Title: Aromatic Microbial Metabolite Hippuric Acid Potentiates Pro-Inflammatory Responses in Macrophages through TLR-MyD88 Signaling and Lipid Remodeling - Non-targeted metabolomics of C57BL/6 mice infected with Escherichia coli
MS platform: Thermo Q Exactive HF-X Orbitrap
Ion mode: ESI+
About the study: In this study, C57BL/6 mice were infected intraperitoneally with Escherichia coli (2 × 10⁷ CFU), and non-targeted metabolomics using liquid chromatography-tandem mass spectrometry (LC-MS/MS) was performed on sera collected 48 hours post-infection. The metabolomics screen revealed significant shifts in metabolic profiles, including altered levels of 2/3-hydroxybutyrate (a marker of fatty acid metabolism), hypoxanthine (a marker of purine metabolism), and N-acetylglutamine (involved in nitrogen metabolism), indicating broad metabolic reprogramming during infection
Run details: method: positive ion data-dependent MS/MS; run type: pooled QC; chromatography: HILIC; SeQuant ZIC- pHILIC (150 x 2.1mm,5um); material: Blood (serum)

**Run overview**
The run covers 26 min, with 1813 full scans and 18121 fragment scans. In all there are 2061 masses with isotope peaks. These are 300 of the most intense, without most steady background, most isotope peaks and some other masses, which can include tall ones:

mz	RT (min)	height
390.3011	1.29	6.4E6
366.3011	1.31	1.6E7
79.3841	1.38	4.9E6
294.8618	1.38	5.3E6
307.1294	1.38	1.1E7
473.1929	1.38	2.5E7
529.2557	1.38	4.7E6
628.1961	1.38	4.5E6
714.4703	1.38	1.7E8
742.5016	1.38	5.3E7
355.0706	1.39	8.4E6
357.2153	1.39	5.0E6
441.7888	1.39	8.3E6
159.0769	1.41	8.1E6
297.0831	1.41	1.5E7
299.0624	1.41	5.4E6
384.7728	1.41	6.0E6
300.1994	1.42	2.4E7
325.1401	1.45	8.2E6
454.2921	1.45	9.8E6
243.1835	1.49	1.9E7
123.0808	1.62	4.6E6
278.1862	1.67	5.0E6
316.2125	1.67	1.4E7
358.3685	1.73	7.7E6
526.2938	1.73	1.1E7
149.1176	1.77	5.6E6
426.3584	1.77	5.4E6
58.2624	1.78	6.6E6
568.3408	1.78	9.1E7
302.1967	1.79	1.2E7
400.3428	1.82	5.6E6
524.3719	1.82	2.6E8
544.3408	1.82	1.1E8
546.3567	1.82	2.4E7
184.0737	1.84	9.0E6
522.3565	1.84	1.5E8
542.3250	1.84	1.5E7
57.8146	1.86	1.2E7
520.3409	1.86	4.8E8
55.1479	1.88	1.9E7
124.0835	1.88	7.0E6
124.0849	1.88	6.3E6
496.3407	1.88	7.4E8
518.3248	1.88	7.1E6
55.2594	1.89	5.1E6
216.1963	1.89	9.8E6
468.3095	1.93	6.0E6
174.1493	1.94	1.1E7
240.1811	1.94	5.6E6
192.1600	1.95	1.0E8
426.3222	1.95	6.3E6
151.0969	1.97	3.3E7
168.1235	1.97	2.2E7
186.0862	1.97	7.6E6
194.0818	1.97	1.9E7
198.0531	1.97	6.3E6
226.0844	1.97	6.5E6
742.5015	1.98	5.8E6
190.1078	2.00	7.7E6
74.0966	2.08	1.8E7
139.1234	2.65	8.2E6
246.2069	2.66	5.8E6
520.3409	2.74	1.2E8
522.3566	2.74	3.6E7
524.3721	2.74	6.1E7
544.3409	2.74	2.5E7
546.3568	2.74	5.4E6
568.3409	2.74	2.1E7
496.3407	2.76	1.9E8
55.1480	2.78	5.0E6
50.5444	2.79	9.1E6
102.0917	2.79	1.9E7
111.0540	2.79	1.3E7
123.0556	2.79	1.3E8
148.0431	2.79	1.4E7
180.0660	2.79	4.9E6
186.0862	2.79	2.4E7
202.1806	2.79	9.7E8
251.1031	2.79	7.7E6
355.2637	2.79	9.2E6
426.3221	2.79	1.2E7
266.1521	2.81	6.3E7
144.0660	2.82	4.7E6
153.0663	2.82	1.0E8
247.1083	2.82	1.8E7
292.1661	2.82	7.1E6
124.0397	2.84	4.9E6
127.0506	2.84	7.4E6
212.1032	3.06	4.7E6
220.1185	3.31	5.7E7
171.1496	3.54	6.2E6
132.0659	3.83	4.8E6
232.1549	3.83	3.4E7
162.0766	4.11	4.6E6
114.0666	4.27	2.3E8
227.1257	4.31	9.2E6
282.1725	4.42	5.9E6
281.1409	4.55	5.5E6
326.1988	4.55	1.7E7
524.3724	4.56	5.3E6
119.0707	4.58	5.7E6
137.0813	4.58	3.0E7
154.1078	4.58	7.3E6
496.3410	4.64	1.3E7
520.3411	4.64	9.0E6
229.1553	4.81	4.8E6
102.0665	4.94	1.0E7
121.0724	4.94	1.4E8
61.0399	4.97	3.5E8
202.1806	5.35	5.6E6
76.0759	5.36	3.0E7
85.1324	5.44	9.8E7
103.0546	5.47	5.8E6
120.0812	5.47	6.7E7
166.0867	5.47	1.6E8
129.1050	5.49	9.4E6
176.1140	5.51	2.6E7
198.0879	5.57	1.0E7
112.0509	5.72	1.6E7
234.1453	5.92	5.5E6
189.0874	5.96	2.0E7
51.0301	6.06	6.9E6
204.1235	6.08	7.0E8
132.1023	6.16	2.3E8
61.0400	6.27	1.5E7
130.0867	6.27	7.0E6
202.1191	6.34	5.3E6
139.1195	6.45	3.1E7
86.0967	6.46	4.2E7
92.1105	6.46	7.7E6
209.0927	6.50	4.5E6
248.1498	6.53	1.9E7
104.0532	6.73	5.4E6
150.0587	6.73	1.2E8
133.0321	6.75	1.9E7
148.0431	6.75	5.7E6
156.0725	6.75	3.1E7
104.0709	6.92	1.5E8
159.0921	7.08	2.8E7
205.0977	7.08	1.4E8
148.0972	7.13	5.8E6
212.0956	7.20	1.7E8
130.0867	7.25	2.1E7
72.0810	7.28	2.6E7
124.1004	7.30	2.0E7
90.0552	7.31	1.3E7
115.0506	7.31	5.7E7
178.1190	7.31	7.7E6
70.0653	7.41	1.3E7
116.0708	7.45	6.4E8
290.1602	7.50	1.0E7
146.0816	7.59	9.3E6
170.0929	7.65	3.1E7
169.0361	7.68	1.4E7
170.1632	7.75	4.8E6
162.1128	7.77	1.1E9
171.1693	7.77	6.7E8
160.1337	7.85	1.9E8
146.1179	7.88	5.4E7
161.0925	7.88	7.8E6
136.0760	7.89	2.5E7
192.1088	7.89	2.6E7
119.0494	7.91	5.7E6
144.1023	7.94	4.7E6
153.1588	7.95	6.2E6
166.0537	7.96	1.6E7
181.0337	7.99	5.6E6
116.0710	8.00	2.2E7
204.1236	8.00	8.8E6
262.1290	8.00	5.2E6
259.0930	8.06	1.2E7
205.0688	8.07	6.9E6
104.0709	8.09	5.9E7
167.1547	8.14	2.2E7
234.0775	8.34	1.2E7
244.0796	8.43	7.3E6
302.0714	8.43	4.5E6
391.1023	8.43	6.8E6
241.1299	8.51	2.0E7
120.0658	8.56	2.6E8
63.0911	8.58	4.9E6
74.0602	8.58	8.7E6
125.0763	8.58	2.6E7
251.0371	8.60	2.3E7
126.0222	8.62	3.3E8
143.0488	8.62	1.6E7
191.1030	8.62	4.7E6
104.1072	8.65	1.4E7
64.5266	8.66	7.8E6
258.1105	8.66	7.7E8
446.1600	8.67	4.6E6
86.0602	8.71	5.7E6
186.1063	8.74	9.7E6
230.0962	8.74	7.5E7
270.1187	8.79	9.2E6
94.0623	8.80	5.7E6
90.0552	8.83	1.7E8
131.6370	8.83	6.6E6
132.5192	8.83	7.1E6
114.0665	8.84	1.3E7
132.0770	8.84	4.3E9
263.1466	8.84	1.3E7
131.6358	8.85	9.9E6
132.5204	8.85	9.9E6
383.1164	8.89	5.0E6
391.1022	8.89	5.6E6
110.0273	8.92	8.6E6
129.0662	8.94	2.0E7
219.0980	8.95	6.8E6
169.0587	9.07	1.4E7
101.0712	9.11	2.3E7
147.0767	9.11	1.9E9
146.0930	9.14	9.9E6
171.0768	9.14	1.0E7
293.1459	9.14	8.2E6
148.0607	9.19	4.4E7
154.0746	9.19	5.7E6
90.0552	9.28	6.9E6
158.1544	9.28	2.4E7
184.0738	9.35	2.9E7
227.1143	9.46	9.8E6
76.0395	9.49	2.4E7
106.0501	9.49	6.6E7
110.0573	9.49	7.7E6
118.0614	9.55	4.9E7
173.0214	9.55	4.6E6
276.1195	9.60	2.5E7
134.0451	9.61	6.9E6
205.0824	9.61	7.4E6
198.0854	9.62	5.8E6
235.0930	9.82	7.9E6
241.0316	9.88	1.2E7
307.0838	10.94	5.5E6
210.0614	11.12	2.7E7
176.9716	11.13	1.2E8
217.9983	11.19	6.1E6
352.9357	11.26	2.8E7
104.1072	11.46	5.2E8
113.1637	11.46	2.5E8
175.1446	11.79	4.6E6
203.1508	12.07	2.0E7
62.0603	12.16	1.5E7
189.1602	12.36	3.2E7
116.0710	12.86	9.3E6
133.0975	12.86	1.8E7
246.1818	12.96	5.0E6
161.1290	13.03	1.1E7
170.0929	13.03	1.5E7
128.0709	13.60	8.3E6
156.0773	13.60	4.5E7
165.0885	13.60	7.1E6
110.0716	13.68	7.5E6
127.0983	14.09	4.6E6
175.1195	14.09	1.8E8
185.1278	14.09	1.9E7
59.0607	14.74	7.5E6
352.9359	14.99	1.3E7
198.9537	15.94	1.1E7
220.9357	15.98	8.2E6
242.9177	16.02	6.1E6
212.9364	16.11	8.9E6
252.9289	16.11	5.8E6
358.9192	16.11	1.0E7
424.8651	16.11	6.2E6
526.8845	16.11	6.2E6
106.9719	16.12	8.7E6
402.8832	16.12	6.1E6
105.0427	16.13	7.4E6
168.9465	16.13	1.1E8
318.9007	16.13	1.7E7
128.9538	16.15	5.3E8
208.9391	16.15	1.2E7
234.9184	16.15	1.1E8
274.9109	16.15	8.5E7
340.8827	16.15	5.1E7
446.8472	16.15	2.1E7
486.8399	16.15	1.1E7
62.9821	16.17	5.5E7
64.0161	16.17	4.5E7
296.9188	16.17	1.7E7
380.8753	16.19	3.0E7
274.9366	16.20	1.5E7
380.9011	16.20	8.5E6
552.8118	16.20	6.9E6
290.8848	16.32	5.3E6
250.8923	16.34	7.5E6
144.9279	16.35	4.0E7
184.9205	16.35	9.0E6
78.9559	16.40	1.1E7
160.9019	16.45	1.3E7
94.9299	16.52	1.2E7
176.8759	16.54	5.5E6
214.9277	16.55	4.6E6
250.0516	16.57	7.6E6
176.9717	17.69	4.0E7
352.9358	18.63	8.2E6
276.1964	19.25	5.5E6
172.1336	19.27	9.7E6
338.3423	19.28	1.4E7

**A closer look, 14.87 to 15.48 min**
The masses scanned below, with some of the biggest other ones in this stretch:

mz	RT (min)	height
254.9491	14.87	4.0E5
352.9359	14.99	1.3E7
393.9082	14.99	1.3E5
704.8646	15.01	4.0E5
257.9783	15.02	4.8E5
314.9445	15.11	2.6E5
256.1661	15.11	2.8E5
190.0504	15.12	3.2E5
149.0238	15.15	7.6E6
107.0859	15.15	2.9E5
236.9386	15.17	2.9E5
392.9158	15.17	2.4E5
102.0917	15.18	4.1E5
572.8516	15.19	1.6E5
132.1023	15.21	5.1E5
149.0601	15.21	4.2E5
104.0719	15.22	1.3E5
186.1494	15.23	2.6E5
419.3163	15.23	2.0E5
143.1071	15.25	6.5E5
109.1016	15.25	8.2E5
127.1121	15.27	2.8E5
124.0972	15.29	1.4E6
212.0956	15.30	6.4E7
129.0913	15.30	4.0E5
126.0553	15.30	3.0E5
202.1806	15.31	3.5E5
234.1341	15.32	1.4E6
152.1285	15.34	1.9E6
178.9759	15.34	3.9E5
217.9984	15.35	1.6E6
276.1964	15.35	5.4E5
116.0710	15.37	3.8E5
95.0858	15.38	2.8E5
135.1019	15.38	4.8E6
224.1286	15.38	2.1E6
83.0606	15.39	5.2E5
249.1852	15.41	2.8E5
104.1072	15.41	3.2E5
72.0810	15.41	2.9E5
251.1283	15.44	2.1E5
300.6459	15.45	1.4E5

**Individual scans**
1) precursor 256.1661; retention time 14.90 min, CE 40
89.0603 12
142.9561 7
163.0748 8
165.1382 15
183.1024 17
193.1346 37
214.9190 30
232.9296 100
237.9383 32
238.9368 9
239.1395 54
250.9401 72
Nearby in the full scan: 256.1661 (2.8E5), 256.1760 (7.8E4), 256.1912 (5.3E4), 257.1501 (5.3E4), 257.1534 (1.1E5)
Losses from the precursor: NH3 to 239.1395. Low-mass fragments fit 89.0603 C4H9O2+.

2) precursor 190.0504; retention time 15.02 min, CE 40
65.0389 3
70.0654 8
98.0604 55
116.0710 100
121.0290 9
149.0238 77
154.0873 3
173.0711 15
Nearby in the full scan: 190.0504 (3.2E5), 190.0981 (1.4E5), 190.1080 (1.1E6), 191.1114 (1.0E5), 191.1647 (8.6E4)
Best ion formula, uncertain: C10H8NO3+. The spectrum may be mixed.

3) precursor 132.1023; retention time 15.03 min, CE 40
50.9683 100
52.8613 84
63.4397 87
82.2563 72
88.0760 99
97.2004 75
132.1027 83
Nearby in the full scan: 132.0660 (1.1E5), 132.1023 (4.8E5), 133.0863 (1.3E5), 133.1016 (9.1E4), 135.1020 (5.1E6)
Ion formula C6H14NO2+; adduct and structure open. Another ion of the same compound would help confirm this. Much of the strong signal is not assigned to this ion.

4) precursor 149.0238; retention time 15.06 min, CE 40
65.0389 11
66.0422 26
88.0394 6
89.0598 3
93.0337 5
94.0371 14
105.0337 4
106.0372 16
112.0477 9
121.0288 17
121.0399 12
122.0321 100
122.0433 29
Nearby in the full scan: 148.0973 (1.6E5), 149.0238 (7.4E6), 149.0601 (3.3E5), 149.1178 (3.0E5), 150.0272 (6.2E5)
Best ion formula, uncertain: C8H5O3+. Much of the strong signal is not assigned to this ion.

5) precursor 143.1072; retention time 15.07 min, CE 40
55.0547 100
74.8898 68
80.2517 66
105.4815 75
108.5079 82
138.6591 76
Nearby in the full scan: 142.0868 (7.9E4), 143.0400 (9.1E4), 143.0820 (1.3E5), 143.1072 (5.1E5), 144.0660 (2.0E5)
Ion formula C8H15O2+; adduct and structure open. This scan alone may not settle the call. Much of the strong signal is not assigned to this ion.

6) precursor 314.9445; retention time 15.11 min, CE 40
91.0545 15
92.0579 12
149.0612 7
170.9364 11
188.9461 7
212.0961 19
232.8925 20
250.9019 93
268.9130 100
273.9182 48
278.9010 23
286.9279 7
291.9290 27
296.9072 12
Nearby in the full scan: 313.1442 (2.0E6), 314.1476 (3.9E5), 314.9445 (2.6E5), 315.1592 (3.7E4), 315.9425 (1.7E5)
Likely inorganic or metal-containing ion.

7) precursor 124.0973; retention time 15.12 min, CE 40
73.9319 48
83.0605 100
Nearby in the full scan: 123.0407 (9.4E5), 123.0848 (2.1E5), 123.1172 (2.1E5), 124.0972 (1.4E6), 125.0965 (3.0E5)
Best ion formula, uncertain: C4H14NO3+. Another ion of the same compound would help confirm this.

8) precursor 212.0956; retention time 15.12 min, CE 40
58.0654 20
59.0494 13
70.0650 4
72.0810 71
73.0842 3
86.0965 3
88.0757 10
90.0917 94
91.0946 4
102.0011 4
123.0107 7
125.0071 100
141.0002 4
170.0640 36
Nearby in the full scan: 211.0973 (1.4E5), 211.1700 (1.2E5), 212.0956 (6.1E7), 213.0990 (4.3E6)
C7H18NO4S+; most likely C7H17NO4S as [M+H]+. No structure assigned. Likely class: Organic sulfonic acids and derivatives.
Annotated peaks: 123.0107 C3H7O3S+ (loss of C4H11NO); 90.0917 C4H12NO+ (loss of C3H6O3S); 88.0757 C4H10NO+ (loss of C3H8O3S); 72.0810 C4H10N+ (loss of C3H8O4S); 70.0650 C4H8N+; 59.0494 C3H7O+ (loss of C4H11NO3S); 58.0654 C3H8N+ (loss of C4H10O4S)
Ranked candidates for C7H17NO4S [M+H]+: C[N+](C)(CCO)CCCS(=O)(=O)[O-]: 0.36; CCN(CCO)CCCS(=O)(=O)O (in silico): 0.04; not listed: 0.60

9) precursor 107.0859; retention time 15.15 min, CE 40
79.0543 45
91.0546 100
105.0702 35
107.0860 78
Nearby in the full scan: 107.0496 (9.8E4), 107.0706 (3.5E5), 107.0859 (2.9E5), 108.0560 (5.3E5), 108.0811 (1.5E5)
Ion formula C8H11+; adduct and structure open.
Annotated peaks: 107.0860 C8H11+ precursor; 91.0546 C7H7+ (loss of CH4); 79.0543 C6H7+ (loss of C2H4)
Ranked candidates for C8H12O [M+H-H2O]+: 2,5-dimethylcyclohexa-2,4-dien-1-ol, CC1=CC=C(C)C(O)C1: 0.07; 1,5-dimethylcyclohexa-2,4-dien-1-ol, CC1=CC=CC(C)(O)C1: 0.06; 1,4-dimethylcyclohexa-2,4-dien-1-ol, CC1=CCC(C)(O)C=C1: 0.05; not listed: 0.82

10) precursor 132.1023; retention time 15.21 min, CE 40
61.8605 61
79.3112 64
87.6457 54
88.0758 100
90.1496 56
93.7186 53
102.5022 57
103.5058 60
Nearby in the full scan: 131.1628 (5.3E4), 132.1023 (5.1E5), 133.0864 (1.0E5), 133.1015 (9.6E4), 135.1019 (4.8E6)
Ion formula C6H14NO2+; adduct and structure open. Another ion of the same compound would help confirm this. Much of the strong signal is not assigned to this ion.

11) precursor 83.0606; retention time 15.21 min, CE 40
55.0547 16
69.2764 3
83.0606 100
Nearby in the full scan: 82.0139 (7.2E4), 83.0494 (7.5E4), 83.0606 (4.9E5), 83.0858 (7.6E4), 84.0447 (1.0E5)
Ion formula C4H7N2+; adduct and structure open. This scan alone may not settle the call.

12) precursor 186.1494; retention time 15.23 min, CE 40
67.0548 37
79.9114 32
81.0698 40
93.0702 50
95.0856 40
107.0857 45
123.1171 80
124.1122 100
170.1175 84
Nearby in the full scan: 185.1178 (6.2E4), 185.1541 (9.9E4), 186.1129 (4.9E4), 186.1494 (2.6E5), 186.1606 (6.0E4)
Ion formula C10H20NO2+; adduct and structure open.
Annotated peaks: 170.1175 C9H16NO2+ (loss of CH4); 124.1122 C8H14N+ (loss of C2H6O2); 123.1171 C9H15+ (loss of CH5NO2); 107.0857 C8H11+; 95.0856 C7H11+ (loss of C3H9NO2); 93.0702 C7H9+; 81.0698 C6H9+ (loss of C4H11NO2); 67.0548 C5H7+ (loss of C5H13NO2)

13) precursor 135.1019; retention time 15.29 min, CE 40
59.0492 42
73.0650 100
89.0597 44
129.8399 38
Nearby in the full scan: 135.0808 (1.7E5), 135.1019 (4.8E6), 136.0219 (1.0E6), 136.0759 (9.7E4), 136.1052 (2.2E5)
C6H15O3+; most likely C6H14O3 as [M+H]+. No structure assigned. Likely class: Organooxygen compounds.
Annotated peaks: 89.0597 C4H9O2+ (loss of C2H6O); 73.0650 C4H9O+ (loss of C2H6O2); 59.0492 C3H7O+ (loss of C3H8O2)
Ranked candidates for C6H14O3 [M+H]+: Diglyme, COCCOCCOC: 0.41; 2-(2-Ethoxyethoxy)ethanol, CCOCCOCCO: 0.15; not listed: 0.44

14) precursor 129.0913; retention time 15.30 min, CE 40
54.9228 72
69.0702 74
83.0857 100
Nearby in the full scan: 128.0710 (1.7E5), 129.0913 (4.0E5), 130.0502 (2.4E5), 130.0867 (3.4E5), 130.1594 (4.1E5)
C7H13O2+; most likely C7H12O2 as [M+H]+. No structure assigned. The spectrum may be mixed.
Annotated peaks: 83.0857 C6H11+ (loss of CH2O2); 69.0702 C5H9+ (loss of C2H4O2)

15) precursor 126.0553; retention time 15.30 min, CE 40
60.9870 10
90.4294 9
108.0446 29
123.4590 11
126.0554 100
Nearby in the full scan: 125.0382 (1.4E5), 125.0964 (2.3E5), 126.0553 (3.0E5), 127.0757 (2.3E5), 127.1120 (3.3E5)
Ion formula C6H8NO2+; adduct and structure open. This scan alone may not settle the call.

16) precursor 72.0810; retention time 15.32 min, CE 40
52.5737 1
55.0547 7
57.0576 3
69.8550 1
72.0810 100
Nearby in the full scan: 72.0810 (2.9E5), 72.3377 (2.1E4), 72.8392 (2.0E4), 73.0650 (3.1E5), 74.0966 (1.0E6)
Ion formula C4H10N+; adduct and structure open. May be an in-source fragment.
Annotated peaks: 72.0810 C4H10N+ precursor; 55.0547 C4H7+ (loss of NH3)

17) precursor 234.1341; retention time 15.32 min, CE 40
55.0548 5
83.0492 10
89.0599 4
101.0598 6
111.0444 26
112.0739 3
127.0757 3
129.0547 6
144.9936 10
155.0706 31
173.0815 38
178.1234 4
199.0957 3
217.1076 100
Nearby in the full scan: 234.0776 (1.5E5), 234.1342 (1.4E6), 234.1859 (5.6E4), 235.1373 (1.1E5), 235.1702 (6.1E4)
Ion formula C10H20NO5+; adduct and structure open.
Annotated peaks: 217.1076 C10H17O5+ (loss of NH3); 173.0815 C8H13O4+ (loss of C2H7NO); 155.0706 C8H11O3+; 129.0547 C6H9O3+ (loss of C4H11NO2); 111.0444 C6H7O2+; 101.0598 C5H9O2+ (loss of C5H11NO3); 89.0599 C4H9O2+ (loss of C6H11NO3); 83.0492 C5H7O+ (loss of C5H13NO4); 55.0548 C4H7+ (loss of C6H13NO5)

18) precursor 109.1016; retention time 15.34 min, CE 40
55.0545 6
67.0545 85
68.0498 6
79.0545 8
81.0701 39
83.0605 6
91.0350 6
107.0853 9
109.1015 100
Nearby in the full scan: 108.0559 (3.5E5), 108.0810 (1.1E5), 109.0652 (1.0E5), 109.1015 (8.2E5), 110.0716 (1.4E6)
Ion formula C8H13+; adduct and structure open.
Annotated peaks: 109.1015 C8H13+ precursor; 81.0701 C6H9+ (loss of C2H4); 79.0545 C6H7+ (loss of C2H6); 67.0545 C5H7+ (loss of C3H6); 55.0545 C4H7+ (loss of C4H6)

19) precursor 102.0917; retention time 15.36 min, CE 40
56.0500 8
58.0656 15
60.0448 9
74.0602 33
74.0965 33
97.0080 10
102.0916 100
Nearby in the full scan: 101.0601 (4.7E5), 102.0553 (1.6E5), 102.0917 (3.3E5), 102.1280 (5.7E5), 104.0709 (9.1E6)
Ion formula C5H12NO+; adduct and structure open. Likely class: Carboxylic acids and derivatives. May be an in-source fragment.
Annotated peaks: 102.0916 C5H12NO+ precursor; 74.0965 C4H12N+ (loss of CO); 74.0602 C3H8NO+ (loss of C2H4); 60.0448 C2H6NO+ (loss of C3H6); 58.0656 C3H8N+ (loss of C2H4O); 56.0500 C3H6N+ (loss of C2H6O)

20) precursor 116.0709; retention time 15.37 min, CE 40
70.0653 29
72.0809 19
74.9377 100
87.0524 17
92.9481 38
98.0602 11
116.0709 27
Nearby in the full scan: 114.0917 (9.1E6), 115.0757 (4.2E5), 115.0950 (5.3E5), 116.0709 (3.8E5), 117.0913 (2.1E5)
C5H10NO2+; most likely C5H9NO2 as [M+H]+. No structure assigned.

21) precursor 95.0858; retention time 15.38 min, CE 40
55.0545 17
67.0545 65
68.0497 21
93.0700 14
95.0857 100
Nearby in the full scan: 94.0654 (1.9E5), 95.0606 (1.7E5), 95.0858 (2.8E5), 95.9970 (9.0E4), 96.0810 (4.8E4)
Ion formula C7H11+; adduct and structure open.
Annotated peaks: 95.0857 C7H11+ precursor; 67.0545 C5H7+ (loss of C2H4); 55.0545 C4H7+ (loss of C3H4)

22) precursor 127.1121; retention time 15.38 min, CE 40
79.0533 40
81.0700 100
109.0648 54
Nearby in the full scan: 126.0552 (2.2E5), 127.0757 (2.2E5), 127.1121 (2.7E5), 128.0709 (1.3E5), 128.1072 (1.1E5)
C8H15O+; most likely C8H14O as [M+H]+. No structure assigned.
Annotated peaks: 81.0700 C6H9+ (loss of C2H6O)

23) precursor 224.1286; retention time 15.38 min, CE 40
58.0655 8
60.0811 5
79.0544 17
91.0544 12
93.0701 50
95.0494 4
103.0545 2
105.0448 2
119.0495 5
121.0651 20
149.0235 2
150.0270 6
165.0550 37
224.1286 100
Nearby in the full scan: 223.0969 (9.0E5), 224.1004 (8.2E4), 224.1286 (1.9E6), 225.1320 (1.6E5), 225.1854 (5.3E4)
Ion formula C12H18NO3+; adduct and structure open.
Annotated peaks: 224.1286 C12H18NO3+ precursor; 165.0550 C9H9O3+ (loss of C3H9N); 121.0651 C8H9O+ (loss of C4H9NO2); 119.0495 C8H7O+ (loss of C4H11NO2); 95.0494 C6H7O+ (loss of C6H11NO2); 93.0701 C7H9+ (loss of C5H9NO3); 91.0544 C7H7+ (loss of C5H11NO3); 79.0544 C6H7+ (loss of C6H11NO3); 60.0811 C3H10N+ (loss of C9H8O3); 58.0655 C3H8N+ (loss of C9H10O3)
Ranked candidates for C12H18NO3 [M]+: tyrosine betaine, C[N+](C)(C)C(Cc1ccc(O)cc1)C(=O)O: 0.10; C[N+](C)(C)CC(OC(=O)O)c1ccccc1 (in silico): 0.05; not listed: 0.85

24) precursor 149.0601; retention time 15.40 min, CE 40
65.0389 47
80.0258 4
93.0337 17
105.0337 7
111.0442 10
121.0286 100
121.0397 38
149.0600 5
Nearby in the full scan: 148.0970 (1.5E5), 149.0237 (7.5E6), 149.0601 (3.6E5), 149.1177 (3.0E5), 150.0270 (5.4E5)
Ion formula C9H9O2+; adduct and structure open.
Annotated peaks: 149.0600 C9H9O2+ precursor; 121.0286 C7H5O2+ (loss of C2H4); 111.0442 C6H7O2+ (loss of C3H2); 105.0337 C7H5O+ (loss of C2H4O); 93.0337 C6H5O+ (loss of C3H4O); 65.0389 C5H5+ (loss of C4H4O2)
Ranked candidates for C9H10O3 [M+H-H2O]+: Ethyl salicylate, CCOC(=O)c1ccccc1O: 0.20; 2-Ethoxybenzoic acid, CCOc1ccccc1C(=O)O: 0.03; not listed: 0.77

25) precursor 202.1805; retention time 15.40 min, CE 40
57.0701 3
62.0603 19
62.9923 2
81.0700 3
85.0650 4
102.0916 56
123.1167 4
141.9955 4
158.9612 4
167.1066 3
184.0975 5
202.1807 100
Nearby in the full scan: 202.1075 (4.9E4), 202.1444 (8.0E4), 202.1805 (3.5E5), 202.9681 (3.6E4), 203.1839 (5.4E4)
Tentatively 4-Hydroxy-1-(2-hydroxyethyl)-2,2,6,6-tetramethylpiperidine, CC1(C)CC(O)CC(C)(C)N1CCO or a related isomer (C11H23NO2, [M+H]+). Likely class: Piperidines.
Annotated peaks: 202.1807 C11H24NO2+ precursor; 123.1167 C9H15+; 102.0916 C5H12NO+ (loss of C6H12O); 85.0650 C5H9O+ (loss of C6H15NO); 81.0700 C6H9+; 62.0603 C2H8NO+ (loss of C9H16O); 57.0701 C4H9+ (loss of C7H15NO2)
Ranked candidates for C11H23NO2 [M+H]+: 4-Hydroxy-1-(2-hydroxyethyl)-2,2,6,6-tetramethylpiperidine, CC1(C)CC(O)CC(C)(C)N1CCO: 0.38; 1-(2-hydroxyethyl)-2,2,5,6-tetramethylpiperidin-4-ol, CC1C(O)CC(C)(C)N(CCO)C1C: 0.04; 1-(2-hydroxyethyl)-2,2,5,5-tetramethylpiperidin-4-ol, CC1(C)CN(CCO)C(C)(C)CC1O: 0.04; not listed: 0.54

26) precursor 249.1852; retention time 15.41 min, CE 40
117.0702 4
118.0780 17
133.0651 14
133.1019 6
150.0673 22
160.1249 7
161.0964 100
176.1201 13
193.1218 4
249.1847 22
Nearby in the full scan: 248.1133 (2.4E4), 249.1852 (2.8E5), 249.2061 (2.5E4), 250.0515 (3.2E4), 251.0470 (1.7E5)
C16H25O2+; most likely C16H24O2 as [M+H]+. No structure assigned.
Annotated peaks: 249.1847 C16H25O2+ precursor; 176.1201 C12H16O+•; 161.0964 C11H13O+ (loss of C5H12O); 150.0673 C9H10O2+•; 133.1019 C10H13+ (loss of C6H12O2); 133.0651 C9H9O+ (loss of C7H16O); 118.0780 C9H10+•

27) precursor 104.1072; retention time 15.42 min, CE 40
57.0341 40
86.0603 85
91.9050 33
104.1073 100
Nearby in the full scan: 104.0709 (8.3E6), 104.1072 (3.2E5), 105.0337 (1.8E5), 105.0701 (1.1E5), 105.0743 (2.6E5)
Best ion formula, uncertain: C5H14NO+. The spectrum may be mixed.

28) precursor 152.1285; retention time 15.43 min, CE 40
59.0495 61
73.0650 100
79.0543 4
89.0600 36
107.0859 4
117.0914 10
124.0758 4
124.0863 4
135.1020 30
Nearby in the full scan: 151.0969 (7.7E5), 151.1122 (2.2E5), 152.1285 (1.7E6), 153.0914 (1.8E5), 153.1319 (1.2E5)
C6H18NO3+; most likely C6H14O3 as [M+NH4]+. No structure assigned. Likely class: Organooxygen compounds.
Annotated peaks: 135.1020 C6H15O3+ (loss of NH3); 117.0914 C6H13O2+ (loss of H2O + NH3); 89.0600 C4H9O2+; 73.0650 C4H9O+; 59.0495 C3H7O+
Ranked candidates for C6H14O3 [M+NH4]+: 2-(2-Ethoxyethoxy)ethanol, CCOCCOCCO: 0.60; not listed: 0.40

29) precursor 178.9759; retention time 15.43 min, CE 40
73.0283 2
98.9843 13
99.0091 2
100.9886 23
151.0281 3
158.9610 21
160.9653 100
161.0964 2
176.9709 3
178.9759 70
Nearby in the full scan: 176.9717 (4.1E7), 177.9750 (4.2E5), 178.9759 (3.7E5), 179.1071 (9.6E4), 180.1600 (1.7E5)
Likely inorganic or metal-containing ion.

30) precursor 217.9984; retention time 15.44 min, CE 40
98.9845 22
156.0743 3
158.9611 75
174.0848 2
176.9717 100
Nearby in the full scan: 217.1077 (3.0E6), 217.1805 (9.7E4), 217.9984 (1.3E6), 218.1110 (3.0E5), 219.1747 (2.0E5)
Best ion formula, uncertain: C3H10NO6P2+. Likely class: Organic phosphonic acids and derivatives.
Annotated peaks: 176.9717 CH7O6P2+ (loss of C2H3N); 158.9611 CH5O5P2+ (loss of C2H5NO)

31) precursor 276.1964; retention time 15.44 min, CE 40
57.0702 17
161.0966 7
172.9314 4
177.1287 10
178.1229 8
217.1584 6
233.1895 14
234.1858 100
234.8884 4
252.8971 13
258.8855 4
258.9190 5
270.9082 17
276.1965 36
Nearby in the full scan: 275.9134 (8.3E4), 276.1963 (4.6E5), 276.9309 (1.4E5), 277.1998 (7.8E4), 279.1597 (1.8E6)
Ion formula C17H26NO2+; adduct and structure open.
Annotated peaks: 276.1965 C17H26NO2+ precursor; 234.1858 C15H24NO+ (loss of C2H2O); 217.1584 C15H21O+ (loss of C2H5NO); 178.1229 C11H16NO+ (loss of C6H10O); 177.1287 C12H17O+ (loss of C5H9NO); 161.0966 C11H13O+ (loss of C6H13NO); 57.0702 C4H9+
Ranked candidates for C17H25NO2 [M+H]+: CC(C)(C)c1cc(C2CC(=O)N2)cc(C(C)(C)C)c1O (in silico): 0.10; 3-(3,5-ditert-butyl-2-hydroxyphenyl)prop-2-enamide, CC(C)(C)c1cc(C=CC(N)=O)c(O)c(C(C)(C)C)c1: 0.03; not listed: 0.87

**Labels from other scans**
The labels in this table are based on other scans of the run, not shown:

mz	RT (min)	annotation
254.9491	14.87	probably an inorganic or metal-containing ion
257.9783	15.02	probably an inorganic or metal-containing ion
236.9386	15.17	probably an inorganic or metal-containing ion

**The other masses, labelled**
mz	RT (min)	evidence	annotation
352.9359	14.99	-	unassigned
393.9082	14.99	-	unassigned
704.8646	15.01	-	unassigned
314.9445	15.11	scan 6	probably an inorganic or metal-containing ion
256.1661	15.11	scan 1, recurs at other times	unassigned (perhaps background, or a peak's tail)
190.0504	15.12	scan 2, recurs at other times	tentatively C10H8NO3+ (the spectrum may be mixed) (perhaps background, or a peak's tail)
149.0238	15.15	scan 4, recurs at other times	tentatively C8H5O3+ (the spectrum may be mixed) (perhaps background, or a peak's tail)
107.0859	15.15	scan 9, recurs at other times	C8H11+ (perhaps background, or a peak's tail)
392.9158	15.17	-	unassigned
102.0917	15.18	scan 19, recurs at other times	C5H12NO+ (perhaps background, or a peak's tail)
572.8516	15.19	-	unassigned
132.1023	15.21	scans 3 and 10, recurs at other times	probably C6H14NO2+ (the spectrum may be mixed) (perhaps background, or a peak's tail)
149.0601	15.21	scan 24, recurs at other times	C9H9O2+ (perhaps background, or a peak's tail)
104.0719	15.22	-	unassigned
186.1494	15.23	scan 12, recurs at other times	C10H20NO2+ (perhaps background, or a peak's tail)
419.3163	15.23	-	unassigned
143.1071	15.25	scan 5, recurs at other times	probably C8H15O2+ (the spectrum may be mixed) (perhaps background, or a peak's tail)
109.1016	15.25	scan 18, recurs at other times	C8H13+ (perhaps background, or a peak's tail)
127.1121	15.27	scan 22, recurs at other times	probably C8H14O [M+H]+ (perhaps background, or a peak's tail)
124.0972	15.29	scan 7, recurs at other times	tentatively C4H14NO3+ (perhaps background, or a peak's tail)
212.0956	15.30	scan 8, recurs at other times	probably C7H17NO4S [M+H]+ (perhaps background, or a peak's tail)
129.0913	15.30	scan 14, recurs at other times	probably C7H12O2 [M+H]+ (the spectrum may be mixed) (perhaps background, or a peak's tail)
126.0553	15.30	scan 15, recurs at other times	probably C6H8NO2+ (perhaps background, or a peak's tail)
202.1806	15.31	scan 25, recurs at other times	tentatively 4-Hydroxy-1-(2-hydroxyethyl)-2,2,6,6-tetramethylpiperidine or an isomer, C11H23NO2 [M+H]+, usually a lab contaminant (perhaps background, or a peak's tail)
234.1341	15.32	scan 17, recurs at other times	C10H20NO5+ (perhaps background, or a peak's tail)
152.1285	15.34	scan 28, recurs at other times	probably C6H14O3 [M+NH4]+ (perhaps background, or a peak's tail)
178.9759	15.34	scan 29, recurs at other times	probably an inorganic or metal-containing ion (perhaps background, or a peak's tail)
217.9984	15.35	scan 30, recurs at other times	tentatively C3H10NO6P2+ (perhaps background, or a peak's tail)
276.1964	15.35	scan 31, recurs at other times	C17H26NO2+ (perhaps background, or a peak's tail)
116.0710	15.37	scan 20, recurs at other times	probably C5H9NO2 [M+H]+ (perhaps background, or a peak's tail)
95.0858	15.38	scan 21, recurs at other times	C7H11+ (perhaps background, or a peak's tail)
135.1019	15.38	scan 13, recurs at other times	probably C6H14O3 [M+H]+ (perhaps background, or a peak's tail)
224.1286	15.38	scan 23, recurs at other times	C12H18NO3+ (perhaps background, or a peak's tail)
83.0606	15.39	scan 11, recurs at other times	probably C4H7N2+ (perhaps background, or a peak's tail)
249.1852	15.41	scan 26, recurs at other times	probably C16H24O2 [M+H]+ (perhaps background, or a peak's tail)
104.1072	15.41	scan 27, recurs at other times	tentatively C5H14NO+ (the spectrum may be mixed) (perhaps background, or a peak's tail)
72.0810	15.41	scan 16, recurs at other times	C4H10N+ (perhaps background, or a peak's tail)
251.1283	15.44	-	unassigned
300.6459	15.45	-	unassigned